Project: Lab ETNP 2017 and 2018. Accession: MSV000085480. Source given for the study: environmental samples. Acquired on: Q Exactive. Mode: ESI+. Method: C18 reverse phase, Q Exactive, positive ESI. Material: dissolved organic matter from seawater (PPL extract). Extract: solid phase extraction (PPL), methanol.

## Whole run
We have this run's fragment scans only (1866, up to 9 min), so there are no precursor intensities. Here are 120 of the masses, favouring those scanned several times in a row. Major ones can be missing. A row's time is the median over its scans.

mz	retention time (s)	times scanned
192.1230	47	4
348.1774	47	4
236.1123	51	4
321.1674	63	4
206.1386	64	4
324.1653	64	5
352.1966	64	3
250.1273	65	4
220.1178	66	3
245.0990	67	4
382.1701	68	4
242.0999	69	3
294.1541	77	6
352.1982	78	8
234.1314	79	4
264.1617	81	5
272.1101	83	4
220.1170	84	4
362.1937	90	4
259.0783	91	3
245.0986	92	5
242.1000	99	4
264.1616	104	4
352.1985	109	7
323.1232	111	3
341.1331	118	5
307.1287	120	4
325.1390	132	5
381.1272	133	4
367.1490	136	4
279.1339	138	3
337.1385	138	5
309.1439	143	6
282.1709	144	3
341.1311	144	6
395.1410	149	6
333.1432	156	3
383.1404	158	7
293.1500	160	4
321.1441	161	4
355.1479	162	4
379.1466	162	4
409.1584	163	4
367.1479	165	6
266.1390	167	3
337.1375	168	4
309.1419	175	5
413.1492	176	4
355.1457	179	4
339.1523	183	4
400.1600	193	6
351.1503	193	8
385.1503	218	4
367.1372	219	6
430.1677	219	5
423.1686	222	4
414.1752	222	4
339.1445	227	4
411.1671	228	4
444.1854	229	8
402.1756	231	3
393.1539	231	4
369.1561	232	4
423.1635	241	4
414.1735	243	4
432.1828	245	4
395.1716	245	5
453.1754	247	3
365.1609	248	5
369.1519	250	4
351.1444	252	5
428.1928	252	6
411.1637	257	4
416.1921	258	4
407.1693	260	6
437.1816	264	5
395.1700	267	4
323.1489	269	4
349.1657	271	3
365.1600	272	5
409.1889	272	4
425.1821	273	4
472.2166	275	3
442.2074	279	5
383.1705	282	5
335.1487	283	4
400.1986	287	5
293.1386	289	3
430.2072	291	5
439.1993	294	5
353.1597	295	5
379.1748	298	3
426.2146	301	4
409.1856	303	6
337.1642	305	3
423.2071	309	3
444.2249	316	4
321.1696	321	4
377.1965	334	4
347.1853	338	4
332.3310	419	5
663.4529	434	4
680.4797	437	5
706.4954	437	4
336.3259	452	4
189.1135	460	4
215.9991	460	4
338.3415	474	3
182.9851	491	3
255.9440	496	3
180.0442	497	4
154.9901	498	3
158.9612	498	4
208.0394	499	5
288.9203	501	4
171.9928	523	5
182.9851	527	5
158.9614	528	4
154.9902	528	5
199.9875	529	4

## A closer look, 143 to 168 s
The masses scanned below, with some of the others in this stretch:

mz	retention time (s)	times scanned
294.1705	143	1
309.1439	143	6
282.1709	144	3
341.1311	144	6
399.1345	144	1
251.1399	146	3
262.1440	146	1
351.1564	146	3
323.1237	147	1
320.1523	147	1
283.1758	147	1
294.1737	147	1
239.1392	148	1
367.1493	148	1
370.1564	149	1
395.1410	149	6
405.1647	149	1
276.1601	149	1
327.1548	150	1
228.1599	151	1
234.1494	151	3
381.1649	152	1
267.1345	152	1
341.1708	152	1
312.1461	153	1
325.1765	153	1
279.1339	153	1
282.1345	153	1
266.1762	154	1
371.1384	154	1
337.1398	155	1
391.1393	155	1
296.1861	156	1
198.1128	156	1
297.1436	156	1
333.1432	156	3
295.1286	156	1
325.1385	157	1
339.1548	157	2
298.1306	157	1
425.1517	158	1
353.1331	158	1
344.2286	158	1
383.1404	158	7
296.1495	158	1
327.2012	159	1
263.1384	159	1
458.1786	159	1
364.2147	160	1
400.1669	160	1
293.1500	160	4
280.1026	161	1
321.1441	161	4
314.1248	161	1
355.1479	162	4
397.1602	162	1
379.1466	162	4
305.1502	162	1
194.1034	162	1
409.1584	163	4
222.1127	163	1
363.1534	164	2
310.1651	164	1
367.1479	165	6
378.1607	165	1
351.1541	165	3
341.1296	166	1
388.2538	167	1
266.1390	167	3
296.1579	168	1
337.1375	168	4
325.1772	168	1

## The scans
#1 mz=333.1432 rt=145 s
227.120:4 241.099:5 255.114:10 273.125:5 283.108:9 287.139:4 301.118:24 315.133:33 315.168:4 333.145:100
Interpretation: Likely formula C17H20N2O5 ([M+H]+, ion C17H21N2O5+).
Fragment ions: 255.114 C15H15N2O2+ (C2H6O3 lost); 273.125 C15H17N2O3+ (C2H4O2 lost); 283.108 C16H15N2O3+; 287.139 C16H19N2O3+ (CH2O2 lost); 301.118 C16H17N2O4+ (CH4O lost); 315.133 C17H19N2O4+ (H2O lost); 333.145 precursor

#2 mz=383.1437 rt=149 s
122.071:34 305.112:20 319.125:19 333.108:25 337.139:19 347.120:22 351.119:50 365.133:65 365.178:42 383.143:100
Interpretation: Best ion formula, uncertain: C17H23N2O8+. This scan alone may not settle the call.
Fragment ions: 305.112 C15H17N2O5+ (C2H6O3 lost); 319.125 C13H21NO8+•; 333.108 C16H17N2O6+; 337.139 C16H21N2O6+ (CH2O2 lost); 351.119 C16H19N2O7+ (CH4O lost); 365.133 C17H21N2O7+ (H2O lost); 383.143 precursor

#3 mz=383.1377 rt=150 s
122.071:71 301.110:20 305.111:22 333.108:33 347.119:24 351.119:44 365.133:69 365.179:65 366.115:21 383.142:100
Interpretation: Probably not a sample metabolite as such: calcium adduct ion, CaC12H29N3O6S+. This scan alone may not settle the call.

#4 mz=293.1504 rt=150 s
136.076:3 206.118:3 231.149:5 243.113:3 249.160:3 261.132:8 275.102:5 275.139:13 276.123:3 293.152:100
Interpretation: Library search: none. Formula: undetermined. Precursor loses NH3 to 276.123, H2O to 275.139, CO2 to 249.160. Low-mass fragments fit 136.076 C8H10NO+.

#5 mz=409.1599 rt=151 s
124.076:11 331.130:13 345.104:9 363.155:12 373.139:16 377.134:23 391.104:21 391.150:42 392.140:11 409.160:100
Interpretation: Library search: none. Formula: undetermined. Precursor loses H2O to 391.150, CH4O to 377.134, 2 H2O to 373.139, CH2O2 to 363.155. Low-mass fragments fit 124.076 C7H10NO+.

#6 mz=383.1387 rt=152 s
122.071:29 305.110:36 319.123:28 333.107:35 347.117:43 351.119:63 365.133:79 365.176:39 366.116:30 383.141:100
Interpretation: Probably not a sample metabolite as such: calcium adduct ion, CaC12H29N3O6S+. This scan alone may not settle the call.

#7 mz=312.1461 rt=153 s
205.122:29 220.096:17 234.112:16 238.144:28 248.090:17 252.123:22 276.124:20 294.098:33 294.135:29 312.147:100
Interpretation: Likely formula C15H21NO6 ([M+H]+, ion C15H22NO6+).
Fragment ions: 205.122 C13H17O2+; 220.096 C12H14NO3+ (C3H8O3 lost); 234.112 C13H16NO3+ (C2H6O3 lost); 238.144 C13H20NO3+ (C2H2O3 lost); 252.123 C13H18NO4+ (C2H4O2 lost); 276.124 C15H18NO4+ (2 H2O lost); 312.147 precursor
Ranked candidates for C15H21NO6 [M+H]+: Domoic acid, CC(=CC=CC(C)C(=O)O)C1CNC(C(=O)O)C1CC(=O)O (0.38); not listed (0.62)

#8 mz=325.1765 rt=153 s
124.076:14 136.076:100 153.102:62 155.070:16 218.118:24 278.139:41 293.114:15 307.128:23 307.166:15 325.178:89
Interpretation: The ion is C16H25N2O5+.
Fragment ions: 124.076 C7H10NO+; 136.076 C8H10NO+; 153.102 C8H13N2O+; 155.070 C8H11O3+; 218.118 C13H16NO2+; 278.139 C15H20NO4+ (CH5NO lost); 307.166 C16H23N2O4+ (H2O lost); 325.178 precursor

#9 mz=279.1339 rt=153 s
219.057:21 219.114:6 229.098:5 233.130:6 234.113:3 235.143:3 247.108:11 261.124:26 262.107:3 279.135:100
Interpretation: Best ion formula, uncertain: C14H19N2O4+. This scan alone may not settle the call.
Fragment ions: 229.098 C13H13N2O2+; 234.113 C13H16NO3+ (CH3NO lost); 235.143 C13H19N2O2+ (CO2 lost); 247.108 C13H15N2O3+ (CH4O lost); 261.124 C14H17N2O3+ (H2O lost); 262.107 C14H16NO4+ (NH3 lost); 279.135 precursor

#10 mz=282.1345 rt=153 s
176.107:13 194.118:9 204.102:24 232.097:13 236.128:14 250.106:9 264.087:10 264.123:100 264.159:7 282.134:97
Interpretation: The ion is C14H20NO5+.
Fragment ions: 176.107 C11H14NO+; 194.118 C11H16NO2+ (C3H4O3 lost); 204.102 C12H14NO2+ (C2H6O3 lost); 232.097 C13H14NO3+; 236.128 C13H18NO3+ (CH2O2 lost); 250.106 C13H16NO4+ (CH4O lost); 264.123 C14H18NO4+ (H2O lost); 282.134 precursor

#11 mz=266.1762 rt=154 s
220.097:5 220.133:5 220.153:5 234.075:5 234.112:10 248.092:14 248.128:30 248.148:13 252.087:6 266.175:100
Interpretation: Best ion formula, uncertain: C15H24NO3+. This ion alone may not settle the call.

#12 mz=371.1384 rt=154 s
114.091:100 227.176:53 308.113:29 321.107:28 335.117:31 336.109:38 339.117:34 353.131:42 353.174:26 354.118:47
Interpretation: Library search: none. Formula: undetermined. Precursor loses 2 H2O to 335.117. Low-mass fragments fit 114.091 C6H12NO+.

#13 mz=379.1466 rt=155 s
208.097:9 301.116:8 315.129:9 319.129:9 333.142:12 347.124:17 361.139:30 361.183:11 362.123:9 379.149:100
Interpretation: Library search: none. Formula: undetermined. Precursor loses CH2O2 to 333.142.

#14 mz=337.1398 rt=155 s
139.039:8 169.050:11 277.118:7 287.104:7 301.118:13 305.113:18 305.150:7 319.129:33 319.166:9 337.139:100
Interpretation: Best ion formula, uncertain: C16H21N2O6+.
Fragment ions: 139.039 C7H7O3+; 169.050 C8H9O4+; 277.118 C14H17N2O4+ (C2H4O2 lost); 287.104 C15H15N2O4+; 301.118 C16H17N2O4+ (2 H2O lost); 305.113 C15H17N2O5+ (CH4O lost); 319.129 C16H19N2O5+ (H2O lost); 337.139 precursor

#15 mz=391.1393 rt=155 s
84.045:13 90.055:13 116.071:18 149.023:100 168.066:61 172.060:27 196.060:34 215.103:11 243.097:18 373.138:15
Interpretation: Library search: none. Candidate ion formulas, none certain: C12H29N2O8P2+, score 0.08. Low-mass fragments fit 168.066 C8H10NO3+, 116.071 C5H10NO2+, 90.055 C3H8NO2+, 84.045 C4H6NO+.

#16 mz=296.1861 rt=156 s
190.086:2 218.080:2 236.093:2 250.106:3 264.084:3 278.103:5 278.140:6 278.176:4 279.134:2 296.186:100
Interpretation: Best ion formula, uncertain: C16H26NO4+.

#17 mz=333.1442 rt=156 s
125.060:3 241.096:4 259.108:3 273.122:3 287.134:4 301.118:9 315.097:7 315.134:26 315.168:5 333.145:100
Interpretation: Likely formula C17H20N2O5 ([M+H]+, ion C17H21N2O5+).
Fragment ions: 125.060 C7H9O2+; 241.096 C14H13N2O2+ (C3H8O3 lost); 259.108 C14H15N2O3+ (C3H6O2 lost); 273.122 C15H17N2O3+ (C2H4O2 lost); 301.118 C16H17N2O4+ (CH4O lost); 315.134 C17H19N2O4+ (H2O lost); 333.145 precursor

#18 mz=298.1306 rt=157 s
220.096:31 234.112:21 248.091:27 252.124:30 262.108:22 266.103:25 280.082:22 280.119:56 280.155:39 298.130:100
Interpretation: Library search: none. Formula: undetermined. Precursor loses CH4O to 266.103.

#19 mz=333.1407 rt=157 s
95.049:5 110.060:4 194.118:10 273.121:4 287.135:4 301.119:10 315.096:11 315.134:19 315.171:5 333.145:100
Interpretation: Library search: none. Formula: undetermined. Precursor loses CH2O2 to 287.135. Low-mass fragments fit 95.049 C6H7O+.

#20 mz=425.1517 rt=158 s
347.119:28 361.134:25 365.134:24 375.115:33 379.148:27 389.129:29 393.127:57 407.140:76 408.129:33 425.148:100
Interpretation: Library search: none. Formula: undetermined. Precursor loses H2O to 407.140, CH4O to 393.127.

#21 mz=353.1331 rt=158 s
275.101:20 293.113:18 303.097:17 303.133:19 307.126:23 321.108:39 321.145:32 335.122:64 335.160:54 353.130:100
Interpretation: Probably not a sample metabolite as such: calcium adduct ion, CaC16H26N2O2Cl+.

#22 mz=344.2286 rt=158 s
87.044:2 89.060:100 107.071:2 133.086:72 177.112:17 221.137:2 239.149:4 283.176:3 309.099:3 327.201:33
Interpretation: C14H30O8, seen as [M+NH4]+; assigned to heptaethylene glycol, OCCOCCOCCOCCOCCOCCOCCO. Class: Organooxygen compounds.
Fragment ions: 89.060 C4H9O2+; 133.086 C6H13O3+; 177.112 C8H17O4+; 327.201 C14H31O8+ (NH3 lost)
Ranked candidates for C14H30O8 [M+NH4]+: heptaethylene glycol, OCCOCCOCCOCCOCCOCCOCCO (0.95); not listed (0.05)

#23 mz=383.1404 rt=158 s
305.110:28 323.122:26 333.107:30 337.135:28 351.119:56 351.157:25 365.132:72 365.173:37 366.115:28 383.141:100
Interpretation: Probably not a sample metabolite as such: calcium adduct ion, CaC12H29N3O6S+. This scan alone may not settle the call.

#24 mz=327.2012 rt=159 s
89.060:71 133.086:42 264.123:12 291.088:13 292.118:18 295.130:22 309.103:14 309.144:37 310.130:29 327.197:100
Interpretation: Appears at about the same time as scan 22, and together they fit one molecule, C14H30O8, as [M+NH4]+ there and [M+H]+ here. Without that clue: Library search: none. Formula: undetermined. Low-mass fragments fit 133.086 C6H13O3+, 89.060 C4H9O2+.

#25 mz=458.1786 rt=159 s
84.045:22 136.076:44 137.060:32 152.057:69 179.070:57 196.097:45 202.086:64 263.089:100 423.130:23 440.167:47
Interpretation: Likely formula C20H23N7O6 ([M+H]+, ion C20H24N7O6+). Class: Carboxylic acids and derivatives.
Fragment ions: 84.045 C4H6NO+; 136.076 C8H10NO+; 137.060 C8H9O2+; 152.057 C5H6N5O+; 179.070 C10H11O3+; 196.097 C10H14NO3+; 202.086 C12H12NO2+; 263.089 C10H11N6O3+; 440.167 C20H22N7O5+ (H2O lost)

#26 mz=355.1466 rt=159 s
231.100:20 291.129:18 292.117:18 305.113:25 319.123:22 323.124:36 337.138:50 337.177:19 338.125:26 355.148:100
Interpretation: Probably not a sample metabolite as such: calcium adduct ion, CaC13H31O6S+. This scan alone may not settle the call.

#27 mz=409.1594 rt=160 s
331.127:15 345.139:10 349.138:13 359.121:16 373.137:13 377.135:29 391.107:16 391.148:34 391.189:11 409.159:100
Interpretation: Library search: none. Formula: undetermined. Precursor loses H2O to 391.148, CH4O to 377.135, 2 H2O to 373.137, C2H4O2 to 349.138.

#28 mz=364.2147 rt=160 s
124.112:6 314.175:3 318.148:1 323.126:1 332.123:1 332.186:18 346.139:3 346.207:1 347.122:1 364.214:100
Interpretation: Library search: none. Formula: undetermined. Low-mass fragments fit 124.112 C8H14N+.

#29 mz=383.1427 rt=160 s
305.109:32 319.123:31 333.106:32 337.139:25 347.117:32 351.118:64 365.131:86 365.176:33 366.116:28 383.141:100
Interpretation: Best ion formula, uncertain: C17H23N2O8+. This scan alone may not settle the call.
Fragment ions: 305.109 C12H19NO8+•; 333.106 C16H17N2O6+; 337.139 C16H21N2O6+ (CH2O2 lost); 351.118 C16H19N2O7+ (CH4O lost); 383.141 precursor

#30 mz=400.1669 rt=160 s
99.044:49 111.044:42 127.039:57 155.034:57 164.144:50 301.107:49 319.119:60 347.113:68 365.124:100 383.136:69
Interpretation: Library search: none. Formula: undetermined. Low-mass fragments fit 164.144 C11H18N+, 127.039 C6H7O3+, 99.044 C5H7O2+.

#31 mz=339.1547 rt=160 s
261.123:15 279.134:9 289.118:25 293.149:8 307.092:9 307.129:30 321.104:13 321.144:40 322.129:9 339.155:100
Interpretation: The ion is C16H23N2O6+.
Fragment ions: 261.123 C14H17N2O3+ (C2H6O3 lost); 279.134 C14H19N2O4+ (C2H4O2 lost); 289.118 C15H17N2O4+; 293.149 C15H21N2O4+ (CH2O2 lost); 307.129 C15H19N2O5+ (CH4O lost); 321.144 C16H21N2O5+ (H2O lost); 322.129 C16H20NO6+ (NH3 lost); 339.155 precursor

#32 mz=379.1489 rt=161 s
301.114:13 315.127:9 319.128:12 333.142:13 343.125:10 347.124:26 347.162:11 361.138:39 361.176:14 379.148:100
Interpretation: Best ion formula, uncertain: C18H23N2O7+. The call may need more than this one scan.
Fragment ions: 301.114 C13H19NO7+•; 319.128 C16H19N2O5+ (C2H4O2 lost); 347.124 C17H19N2O6+ (CH4O lost); 361.138 C18H21N2O6+ (H2O lost); 379.148 precursor

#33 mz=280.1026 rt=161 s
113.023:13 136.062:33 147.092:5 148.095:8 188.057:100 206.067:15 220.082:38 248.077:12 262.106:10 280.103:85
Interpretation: Likely formula C11H13N5O4 ([M+H]+, ion C11H14N5O4+). Class: Carboxylic acids and derivatives.
Fragment ions: 113.023 C5H5O3+; 136.062 C5H6N5+; 147.092 C9H11N2+; 188.057 C8H6N5O+ (C3H8O3 lost); 206.067 C8H8N5O2+ (C3H6O2 lost); 220.082 C9H10N5O2+ (C2H4O2 lost); 248.077 C10H10N5O3+ (CH4O lost); 280.103 precursor
Ranked candidates for C11H13N5O4 [M+H]+: COC(=O)CC(Nc1ncnc2nc[nH]c12)C(=O)OC (in silico) (0.17); not listed (0.83)

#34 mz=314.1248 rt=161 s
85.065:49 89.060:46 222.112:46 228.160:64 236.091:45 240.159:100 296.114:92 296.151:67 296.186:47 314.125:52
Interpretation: Best ion formula, uncertain: C14H20NO7+. This scan alone may not settle the call.
Fragment ions: 85.065 C5H9O+; 89.060 C4H9O2+; 222.112 C12H16NO3+ (C2H4O4 lost); 236.091 C12H14NO4+ (C2H6O3 lost); 296.114 C14H18NO6+ (H2O lost); 314.125 precursor

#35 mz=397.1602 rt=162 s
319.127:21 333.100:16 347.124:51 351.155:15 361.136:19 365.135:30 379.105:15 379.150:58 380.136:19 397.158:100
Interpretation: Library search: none. Candidate ion formulas, none certain: C18H25N2O8+, score 0.88. Top candidate: [M+H]+ of C18H24N2O8. Assuming C18H25N2O8+: fragment formulas: 379.150 C18H23N2O7+, 365.135 C17H21N2O7+, 351.155 C17H23N2O6+, 347.124 C17H19N2O6+. Precursor loses H2O to 379.150, CH4O to 365.135, CH2O2 to 351.155.

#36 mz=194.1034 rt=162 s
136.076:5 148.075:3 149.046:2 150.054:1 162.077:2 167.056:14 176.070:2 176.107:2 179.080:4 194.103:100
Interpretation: Likely siloxane background ion.

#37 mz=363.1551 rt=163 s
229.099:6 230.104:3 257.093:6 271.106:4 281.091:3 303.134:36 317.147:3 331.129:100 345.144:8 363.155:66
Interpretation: Likely formula C18H22N2O6 ([M+H]+, ion C18H23N2O6+).
Fragment ions: 257.093 C14H13N2O3+; 303.134 C16H19N2O4+ (C2H4O2 lost); 331.129 C17H19N2O5+ (CH4O lost); 345.144 C18H21N2O5+ (H2O lost); 363.155 precursor

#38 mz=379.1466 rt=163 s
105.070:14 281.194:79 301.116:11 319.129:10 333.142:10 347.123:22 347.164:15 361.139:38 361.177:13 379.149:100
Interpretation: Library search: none. Formula: undetermined. Precursor loses CH2O2 to 333.142. Low-mass fragments fit 105.070 C8H9+.

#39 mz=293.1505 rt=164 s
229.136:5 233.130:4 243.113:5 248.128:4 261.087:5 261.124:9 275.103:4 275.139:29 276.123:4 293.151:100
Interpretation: The ion is C15H21N2O4+.
Fragment ions: 243.113 C14H15N2O2+; 248.128 C14H18NO3+ (CH3NO lost); 261.124 C14H17N2O3+ (CH4O lost); 275.139 C15H19N2O3+ (H2O lost); 276.123 C15H18NO4+ (NH3 lost); 293.151 precursor

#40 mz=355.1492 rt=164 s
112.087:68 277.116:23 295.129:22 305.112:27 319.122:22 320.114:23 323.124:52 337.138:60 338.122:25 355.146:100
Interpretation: Best ion formula, uncertain: C16H23N2O7+. This ion alone may not settle the call.
Fragment ions: 295.129 C14H19N2O5+ (C2H4O2 lost); 305.112 C15H17N2O5+; 320.114 C16H18NO6+ (H2O + NH3 lost); 323.124 C15H19N2O6+ (CH4O lost); 337.138 C16H21N2O6+ (H2O lost); 338.122 C16H20NO7+ (NH3 lost); 355.146 precursor

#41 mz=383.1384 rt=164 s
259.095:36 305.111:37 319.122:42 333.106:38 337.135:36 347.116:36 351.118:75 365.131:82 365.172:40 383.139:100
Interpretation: Probably not a sample metabolite as such: calcium adduct ion, CaC12H29N3O6S+. This scan alone may not settle the call.

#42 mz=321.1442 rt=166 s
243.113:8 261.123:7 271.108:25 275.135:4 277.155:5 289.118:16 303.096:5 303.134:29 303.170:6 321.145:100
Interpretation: The ion is C16H21N2O5+.
Fragment ions: 243.113 C14H15N2O2+ (C2H6O3 lost); 261.123 C14H17N2O3+ (C2H4O2 lost); 271.108 C15H15N2O3+; 277.155 C15H21N2O3+ (CO2 lost); 289.118 C15H17N2O4+ (CH4O lost); 303.134 C16H19N2O4+ (H2O lost); 321.145 precursor

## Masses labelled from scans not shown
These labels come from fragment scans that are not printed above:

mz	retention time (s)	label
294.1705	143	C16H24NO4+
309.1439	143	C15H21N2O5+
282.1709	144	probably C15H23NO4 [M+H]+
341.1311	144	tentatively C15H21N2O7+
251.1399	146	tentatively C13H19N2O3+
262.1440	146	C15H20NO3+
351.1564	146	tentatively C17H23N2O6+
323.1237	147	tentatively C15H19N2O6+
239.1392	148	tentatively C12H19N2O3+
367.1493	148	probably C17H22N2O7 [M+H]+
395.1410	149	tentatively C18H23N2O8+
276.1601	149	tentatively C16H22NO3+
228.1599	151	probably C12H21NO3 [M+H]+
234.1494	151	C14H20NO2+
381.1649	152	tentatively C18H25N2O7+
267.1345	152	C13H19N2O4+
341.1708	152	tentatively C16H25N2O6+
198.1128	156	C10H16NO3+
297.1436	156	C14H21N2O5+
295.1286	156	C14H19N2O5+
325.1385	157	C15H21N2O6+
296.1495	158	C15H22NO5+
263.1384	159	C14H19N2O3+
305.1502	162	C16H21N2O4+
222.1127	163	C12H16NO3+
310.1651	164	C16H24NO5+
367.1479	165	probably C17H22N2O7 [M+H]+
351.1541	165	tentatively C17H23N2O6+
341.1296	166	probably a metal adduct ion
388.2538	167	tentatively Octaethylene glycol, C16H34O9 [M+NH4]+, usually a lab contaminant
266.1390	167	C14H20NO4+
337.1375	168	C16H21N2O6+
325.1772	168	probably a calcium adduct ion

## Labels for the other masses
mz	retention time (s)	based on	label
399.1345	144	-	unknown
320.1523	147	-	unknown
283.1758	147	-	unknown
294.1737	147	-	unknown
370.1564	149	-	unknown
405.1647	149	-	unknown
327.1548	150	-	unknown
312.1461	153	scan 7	probably C15H21NO6 [M+H]+
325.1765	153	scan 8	C16H25N2O5+
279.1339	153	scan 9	tentatively C14H19N2O4+
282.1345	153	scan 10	C14H20NO5+
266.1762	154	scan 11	tentatively C15H24NO3+
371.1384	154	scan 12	unknown
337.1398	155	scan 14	tentatively C16H21N2O6+
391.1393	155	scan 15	unknown
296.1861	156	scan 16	tentatively C16H26NO4+
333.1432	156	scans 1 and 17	probably C17H20N2O5 [M+H]+
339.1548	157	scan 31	C16H23N2O6+
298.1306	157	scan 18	unknown
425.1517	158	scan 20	unknown
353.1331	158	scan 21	probably a calcium adduct ion
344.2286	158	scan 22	heptaethylene glycol, C14H30O8 [M+NH4]+, usually a lab contaminant
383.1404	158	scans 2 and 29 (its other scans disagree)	tentatively C17H23N2O8+
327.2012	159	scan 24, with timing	probably [M+H]+ of the molecule that gives 344.2286 (heptaethylene glycol), usually a lab contaminant
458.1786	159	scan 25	probably C20H23N7O6 [M+H]+
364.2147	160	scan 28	unknown
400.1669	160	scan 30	unknown
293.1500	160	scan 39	C15H21N2O4+
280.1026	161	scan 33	probably C11H13N5O4 [M+H]+
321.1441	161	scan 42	C16H21N2O5+
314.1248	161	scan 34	tentatively C14H20NO7+
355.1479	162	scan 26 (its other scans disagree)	probably a calcium adduct ion
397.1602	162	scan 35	unknown
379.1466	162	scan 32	tentatively C18H23N2O7+
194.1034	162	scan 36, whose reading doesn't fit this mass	unknown
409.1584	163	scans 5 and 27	unknown
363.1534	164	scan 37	probably C18H22N2O6 [M+H]+
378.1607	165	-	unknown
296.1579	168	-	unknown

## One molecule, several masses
- At 158 s, 2 masses probably come from one molecule, heptaethylene glycol (C14H30O8), usually a lab contaminant: 344.2286 [M+NH4]+ and 327.2012 [M+H]+.